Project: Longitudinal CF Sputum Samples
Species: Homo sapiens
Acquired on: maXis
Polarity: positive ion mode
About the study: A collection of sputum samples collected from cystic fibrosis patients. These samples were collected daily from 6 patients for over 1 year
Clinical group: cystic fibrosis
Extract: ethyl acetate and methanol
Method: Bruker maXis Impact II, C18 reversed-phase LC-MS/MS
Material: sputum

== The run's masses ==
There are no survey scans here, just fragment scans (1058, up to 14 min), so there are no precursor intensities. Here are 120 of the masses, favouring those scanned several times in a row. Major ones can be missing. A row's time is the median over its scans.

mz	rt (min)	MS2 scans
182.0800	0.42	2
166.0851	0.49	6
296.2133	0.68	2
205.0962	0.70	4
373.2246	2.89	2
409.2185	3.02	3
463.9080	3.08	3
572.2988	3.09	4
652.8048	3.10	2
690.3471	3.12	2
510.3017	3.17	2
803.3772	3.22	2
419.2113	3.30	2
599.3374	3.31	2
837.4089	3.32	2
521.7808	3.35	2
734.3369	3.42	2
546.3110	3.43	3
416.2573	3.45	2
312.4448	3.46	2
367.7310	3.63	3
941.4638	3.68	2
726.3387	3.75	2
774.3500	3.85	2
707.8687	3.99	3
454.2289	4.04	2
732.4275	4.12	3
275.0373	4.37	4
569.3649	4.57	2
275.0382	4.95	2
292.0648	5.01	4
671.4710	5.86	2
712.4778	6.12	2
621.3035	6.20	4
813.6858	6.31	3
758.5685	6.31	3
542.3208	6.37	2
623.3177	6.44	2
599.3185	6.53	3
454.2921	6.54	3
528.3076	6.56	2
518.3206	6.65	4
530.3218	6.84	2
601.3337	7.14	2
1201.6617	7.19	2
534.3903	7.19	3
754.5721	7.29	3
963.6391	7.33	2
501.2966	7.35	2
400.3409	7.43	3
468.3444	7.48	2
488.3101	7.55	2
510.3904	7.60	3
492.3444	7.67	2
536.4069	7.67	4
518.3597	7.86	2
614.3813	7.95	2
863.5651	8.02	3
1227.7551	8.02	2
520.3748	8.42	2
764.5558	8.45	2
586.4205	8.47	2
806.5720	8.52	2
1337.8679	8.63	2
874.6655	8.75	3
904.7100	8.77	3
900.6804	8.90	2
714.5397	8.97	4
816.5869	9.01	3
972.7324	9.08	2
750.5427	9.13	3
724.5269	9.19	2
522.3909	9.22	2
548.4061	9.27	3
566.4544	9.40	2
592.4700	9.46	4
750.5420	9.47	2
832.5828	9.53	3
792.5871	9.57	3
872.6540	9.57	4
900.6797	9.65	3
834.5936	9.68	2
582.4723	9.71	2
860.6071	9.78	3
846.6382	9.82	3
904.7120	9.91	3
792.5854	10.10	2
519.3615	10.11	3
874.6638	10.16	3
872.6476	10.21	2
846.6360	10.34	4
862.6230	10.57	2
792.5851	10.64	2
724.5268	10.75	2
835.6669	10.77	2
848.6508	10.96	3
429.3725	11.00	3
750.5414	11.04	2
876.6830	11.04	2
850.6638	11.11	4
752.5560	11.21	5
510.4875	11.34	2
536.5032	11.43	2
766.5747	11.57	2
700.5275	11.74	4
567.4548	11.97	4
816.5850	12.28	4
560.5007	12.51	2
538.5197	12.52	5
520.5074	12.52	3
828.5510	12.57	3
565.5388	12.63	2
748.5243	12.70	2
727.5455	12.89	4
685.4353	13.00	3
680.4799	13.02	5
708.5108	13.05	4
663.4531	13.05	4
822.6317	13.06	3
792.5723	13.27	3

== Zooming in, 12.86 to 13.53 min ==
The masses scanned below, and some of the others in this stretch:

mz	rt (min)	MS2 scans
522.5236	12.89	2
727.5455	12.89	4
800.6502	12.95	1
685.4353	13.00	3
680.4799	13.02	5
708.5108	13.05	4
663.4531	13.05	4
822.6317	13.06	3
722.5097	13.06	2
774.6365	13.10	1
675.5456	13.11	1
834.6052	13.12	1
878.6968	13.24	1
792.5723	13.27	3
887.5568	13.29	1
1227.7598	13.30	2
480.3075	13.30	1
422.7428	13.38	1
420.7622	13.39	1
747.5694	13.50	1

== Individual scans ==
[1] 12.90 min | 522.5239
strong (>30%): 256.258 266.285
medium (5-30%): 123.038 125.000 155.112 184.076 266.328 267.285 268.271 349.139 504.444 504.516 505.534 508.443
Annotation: The ion is C34H68NO2+.

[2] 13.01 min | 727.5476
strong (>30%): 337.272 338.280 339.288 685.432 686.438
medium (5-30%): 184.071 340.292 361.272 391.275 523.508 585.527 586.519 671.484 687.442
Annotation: Formula: undetermined. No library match.

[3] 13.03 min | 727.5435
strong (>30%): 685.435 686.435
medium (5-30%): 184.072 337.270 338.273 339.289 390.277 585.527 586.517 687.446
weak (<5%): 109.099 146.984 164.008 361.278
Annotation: Tentative composition C41H77NO7P+. The selected precursor is its M+1 isotope peak.

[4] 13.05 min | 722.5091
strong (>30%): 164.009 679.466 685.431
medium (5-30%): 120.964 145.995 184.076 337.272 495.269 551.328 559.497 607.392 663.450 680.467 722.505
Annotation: Tentative composition C39H74NNaO7P+.

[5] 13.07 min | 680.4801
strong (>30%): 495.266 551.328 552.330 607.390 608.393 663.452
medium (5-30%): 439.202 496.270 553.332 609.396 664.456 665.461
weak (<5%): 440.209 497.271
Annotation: [M+NH4]+ of C42H63O4P; best candidate, uncertain: Tris(2,4-di-tert-butylphenyl)phosphate, CC(C)(C)c1ccc(OP(=O)(Oc2ccc(C(C)(C)C)cc2C(C)(C)C)Oc2ccc(C(C)(C)C)cc2C(C)(C)C)c(C(C)(C)C)c1. Confidence 0.63.
Candidates for C42H63O4P [M+NH4]+, with the chance of each: Tris(2,4-di-tert-butylphenyl)phosphate, CC(C)(C)c1ccc(OP(=O)(Oc2ccc(C(C)(C)C)cc2C(C)(C)C)Oc2ccc(C(C)(C)C)cc2C(C)(C)C)c(C(C)(C)C)c1 0.63; something else 0.37
Peak assignments: 663.452 = C42H64O4P+; 607.390 = C38H56O4P+; 551.328 = C34H48O4P+; 495.266 = C30H40O4P+; 439.202 = C26H32O4P+

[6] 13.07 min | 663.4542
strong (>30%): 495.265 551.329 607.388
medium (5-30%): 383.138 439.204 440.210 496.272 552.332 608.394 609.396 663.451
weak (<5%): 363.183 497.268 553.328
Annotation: Appears at about the same time as scan 5, and together they fit one molecule, C42H63O4P, as [M+NH4]+ there and [M+H]+ here. Putatively Tris(2,4-di-tert-butylphenyl)phosphate (C42H63O4P, [M+H]+): CC(C)(C)c1ccc(OP(=O)(Oc2ccc(C(C)(C)C)cc2C(C)(C)C)Oc2ccc(C(C)(C)C)cc2C(C)(C)C)c(C(C)(C)C)c1.
Peak assignments: 663.451 = C42H64O4P+ (precursor); 607.388 = C38H56O4P+; 551.329 = C34H48O4P+; 496.272 = C30H41O4P+•; 495.265 = C30H40O4P+; 383.138 = C22H24O4P+

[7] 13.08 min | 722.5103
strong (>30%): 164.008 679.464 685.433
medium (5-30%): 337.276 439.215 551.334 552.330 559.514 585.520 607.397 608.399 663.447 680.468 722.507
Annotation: Tentative composition C41H73NO7P+. This scan alone may not settle the call.

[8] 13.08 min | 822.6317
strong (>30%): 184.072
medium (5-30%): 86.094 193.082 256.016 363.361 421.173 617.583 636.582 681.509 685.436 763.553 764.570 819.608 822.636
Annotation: Tentatively the lipid PC O-40:5 (C48H88NO7P, [M+H]+). Confidence 0.58.
Peak assignments: 822.636 = C48H89NO7P+ (precursor); 764.570 = C45H81O7P+•; 617.583 = C41H77O3+; 421.173 = C22H30O6P+; 363.361 = C25H47O+

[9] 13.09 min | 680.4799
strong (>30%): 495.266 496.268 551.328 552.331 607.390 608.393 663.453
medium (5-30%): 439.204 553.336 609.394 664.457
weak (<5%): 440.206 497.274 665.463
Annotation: Elutes with scan 6, and the two masses fit one molecule, C42H63O4P, as [M+H]+ there and [M+NH4]+ here. [M+NH4]+ of C42H63O4P; best candidate, uncertain: Tris(2,4-di-tert-butylphenyl)phosphate, CC(C)(C)c1ccc(OP(=O)(Oc2ccc(C(C)(C)C)cc2C(C)(C)C)Oc2ccc(C(C)(C)C)cc2C(C)(C)C)c(C(C)(C)C)c1. Confidence 0.63.
Candidates for C42H63O4P [M+NH4]+, with the chance of each: Tris(2,4-di-tert-butylphenyl)phosphate, CC(C)(C)c1ccc(OP(=O)(Oc2ccc(C(C)(C)C)cc2C(C)(C)C)Oc2ccc(C(C)(C)C)cc2C(C)(C)C)c(C(C)(C)C)c1 0.63; something else 0.37
Peak assignments: 663.453 = C42H64O4P+; 607.390 = C38H56O4P+; 551.328 = C34H48O4P+; 495.266 = C30H40O4P+

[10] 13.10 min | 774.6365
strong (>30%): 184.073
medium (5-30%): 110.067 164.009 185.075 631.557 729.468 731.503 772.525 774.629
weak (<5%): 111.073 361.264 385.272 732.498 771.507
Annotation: Likely the lipid PC O-36:1 (C44H88NO7P, [M+H]+). Confidence 0.79.
Peak assignments: 774.629 = C44H89NO7P+ (precursor); 385.272 = C25H37O3+; 164.009 = C4H7NO4P+

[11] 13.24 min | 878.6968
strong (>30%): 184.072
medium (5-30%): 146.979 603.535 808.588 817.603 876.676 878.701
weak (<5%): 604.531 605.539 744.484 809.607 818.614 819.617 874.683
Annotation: Likely the lipid PC O-44:5 (C52H96NO7P, [M+H]+). Confidence 0.83.

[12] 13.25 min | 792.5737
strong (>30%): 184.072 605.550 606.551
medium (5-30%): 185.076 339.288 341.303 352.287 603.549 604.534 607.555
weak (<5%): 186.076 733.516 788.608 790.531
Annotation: Tentative composition C42H83NO10P+. This scan alone may not settle the call. Confidence 0.68.
Peak assignments: 605.550 = C39H73O4+; 341.303 = C21H41O3+; 339.288 = C21H39O3+

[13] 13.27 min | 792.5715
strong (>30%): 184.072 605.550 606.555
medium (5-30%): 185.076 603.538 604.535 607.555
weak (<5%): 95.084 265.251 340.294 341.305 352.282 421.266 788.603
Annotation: Tentative composition C42H83NO10P+. This scan alone may not settle the call. Confidence 0.57.
Peak assignments: 605.550 = C39H73O4+; 352.282 = C21H38NO3+

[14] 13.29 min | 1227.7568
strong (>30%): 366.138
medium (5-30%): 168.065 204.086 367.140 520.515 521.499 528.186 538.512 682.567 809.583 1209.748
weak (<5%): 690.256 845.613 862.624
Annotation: C60H111N2O23+; most likely C60H110N2O23 as [M+H]+. No structure assigned. Confidence 0.80.
Candidates for C60H110N2O23 [M+H]+, with the chance of each: Gb4Cer d18:1/16:0, CCCCCCCCCCCCCC=CC(O)C(COC1OC(CO)C(OC2OC(CO)C(OC3OC(CO)C(O)C(OC4OC(CO)C(O)C(O)C4NC(C)=O)C3O)C(O)C2O)C(O)C1O)NC(=O)CCCCCCCCCCCCCCC 0.10; GA1 d18:0/28:5, CCCCCCC=CCCCCCCCC(=O)NC(COC1OC(CO)C(OC2OC(CO)C(OC3OC(CO)C(O)C(OC4OC(CO)C(O)C(O)C4O)C3NC(C)=O)C(O)C2O)C(O)C1O)C(O)CCCCCCCCCCCCCCC 0.08; GA1 d18:0/32:6, CCCCCCCCCC=CCCCCC(=O)NC(COC1OC(CO)C(OC2OC(CO)C(OC3OC(CO)C(O)C(OC4OC(CO)C(O)C(O)C4O)C3NC(C)=O)C(O)C2O)C(O)C1O)C(O)CCCCCCCCCCCCCCC 0.08; GA1 d18:1/16:0, CCCCCCCCCCCCCC=CC(O)C(COC1OC(CO)C(OC2OC(CO)C(OC3OC(CO)C(O)C(OC4OC(CO)C(O)C(O)C4O)C3NC(C)=O)C(O)C2O)C(O)C1O)NC(=O)CCCCCCCCCCCCCCC 0.08; GA1 d20:0/14:1, CCCCC=CCCCCCCCC(=O)NC(COC1OC(CO)C(OC2OC(CO)C(OC3OC(CO)C(O)C(OC4OC(CO)C(O)C(O)C4O)C3NC(C)=O)C(O)C2O)C(O)C1O)C(O)CCCCCCCCCCCCCCCCC 0.06; something else 0.60
Peak assignments: 809.583 = C45H81N2O10+; 366.138 = C14H24NO10+; 204.086 = C8H14NO5+; 168.065 = C8H10NO3+

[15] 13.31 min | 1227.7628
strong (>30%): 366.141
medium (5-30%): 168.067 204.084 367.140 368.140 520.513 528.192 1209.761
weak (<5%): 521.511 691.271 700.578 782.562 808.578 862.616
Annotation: C60H111N2O23+; most likely C60H110N2O23 as [M+H]+. No structure assigned. This scan alone may not settle the call. Confidence 0.75.
Candidates for C60H110N2O23 [M+H]+, with the chance of each: Gb4Cer d18:1/16:0, CCCCCCCCCCCCCC=CC(O)C(COC1OC(CO)C(OC2OC(CO)C(OC3OC(CO)C(O)C(OC4OC(CO)C(O)C(O)C4NC(C)=O)C3O)C(O)C2O)C(O)C1O)NC(=O)CCCCCCCCCCCCCCC 0.07; GA1 d18:0/28:5, CCCCCCC=CCCCCCCCC(=O)NC(COC1OC(CO)C(OC2OC(CO)C(OC3OC(CO)C(O)C(OC4OC(CO)C(O)C(O)C4O)C3NC(C)=O)C(O)C2O)C(O)C1O)C(O)CCCCCCCCCCCCCCC 0.06; GA1 d18:0/32:6, CCCCCCCCCC=CCCCCC(=O)NC(COC1OC(CO)C(OC2OC(CO)C(OC3OC(CO)C(O)C(OC4OC(CO)C(O)C(O)C4O)C3NC(C)=O)C(O)C2O)C(O)C1O)C(O)CCCCCCCCCCCCCCC 0.06; GA1 d18:1/16:0, CCCCCCCCCCCCCC=CC(O)C(COC1OC(CO)C(OC2OC(CO)C(OC3OC(CO)C(O)C(OC4OC(CO)C(O)C(O)C4O)C3NC(C)=O)C(O)C2O)C(O)C1O)NC(=O)CCCCCCCCCCCCCCC 0.06; GA1 d20:0/14:1, CCCCC=CCCCCCCCC(=O)NC(COC1OC(CO)C(OC2OC(CO)C(OC3OC(CO)C(O)C(OC4OC(CO)C(O)C(O)C4O)C3NC(C)=O)C(O)C2O)C(O)C1O)C(O)CCCCCCCCCCCCCCCCC 0.04; something else 0.71
Peak assignments: 862.616 = C46H88NO13+; 368.140 = C28H18N+; 367.140 = C21H21NO5+•; 366.141 = C17H22N2O7+•

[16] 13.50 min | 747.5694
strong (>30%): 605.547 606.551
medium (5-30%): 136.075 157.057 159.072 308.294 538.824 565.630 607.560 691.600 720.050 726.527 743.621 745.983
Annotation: Tentative composition C41H81NO8P+. The selected precursor is its M+1 isotope peak. Confidence 0.55.

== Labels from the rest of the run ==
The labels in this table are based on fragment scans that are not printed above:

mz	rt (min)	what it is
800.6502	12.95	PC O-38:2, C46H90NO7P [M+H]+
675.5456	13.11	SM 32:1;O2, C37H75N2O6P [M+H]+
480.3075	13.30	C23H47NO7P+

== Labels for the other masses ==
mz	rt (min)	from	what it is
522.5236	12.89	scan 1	probably C34H68NO2+
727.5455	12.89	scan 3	perhaps an isotope peak of C41H77NO7P+
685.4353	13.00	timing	probably [M+Na]+ of the molecule that gives 663.4531 (putatively Tris(2,4-di-tert-butylphenyl)phosphate), usually a lab contaminant
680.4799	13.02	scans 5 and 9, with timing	probably [M+NH4]+ of the molecule that gives 663.4531 (putatively Tris(2,4-di-tert-butylphenyl)phosphate), usually a lab contaminant
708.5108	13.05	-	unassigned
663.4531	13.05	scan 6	putatively Tris(2,4-di-tert-butylphenyl)phosphate, C42H63O4P [M+H]+, usually a lab contaminant
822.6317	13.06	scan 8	tentatively PC O-40:5, C48H88NO7P [M+H]+
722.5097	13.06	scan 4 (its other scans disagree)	tentatively C39H74NNaO7P+
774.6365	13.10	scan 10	likely PC O-36:1, C44H88NO7P [M+H]+
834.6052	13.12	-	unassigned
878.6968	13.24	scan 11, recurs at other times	likely PC O-44:5, C52H96NO7P [M+H]+ (perhaps background, or a peak's tail)
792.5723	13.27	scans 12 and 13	tentatively C42H83NO10P+
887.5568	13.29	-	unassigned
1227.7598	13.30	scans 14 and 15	probably C60H110N2O23 [M+H]+
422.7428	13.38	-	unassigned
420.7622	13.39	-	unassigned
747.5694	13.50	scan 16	perhaps an isotope peak of C41H81NO8P+

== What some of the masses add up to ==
- At 13.05 min, 3 masses probably come from one molecule, putatively Tris(2,4-di-tert-butylphenyl)phosphate (C42H63O4P), usually a lab contaminant: 663.4531 [M+H]+, 685.4353 [M+Na]+ and 680.4799 [M+NH4]+.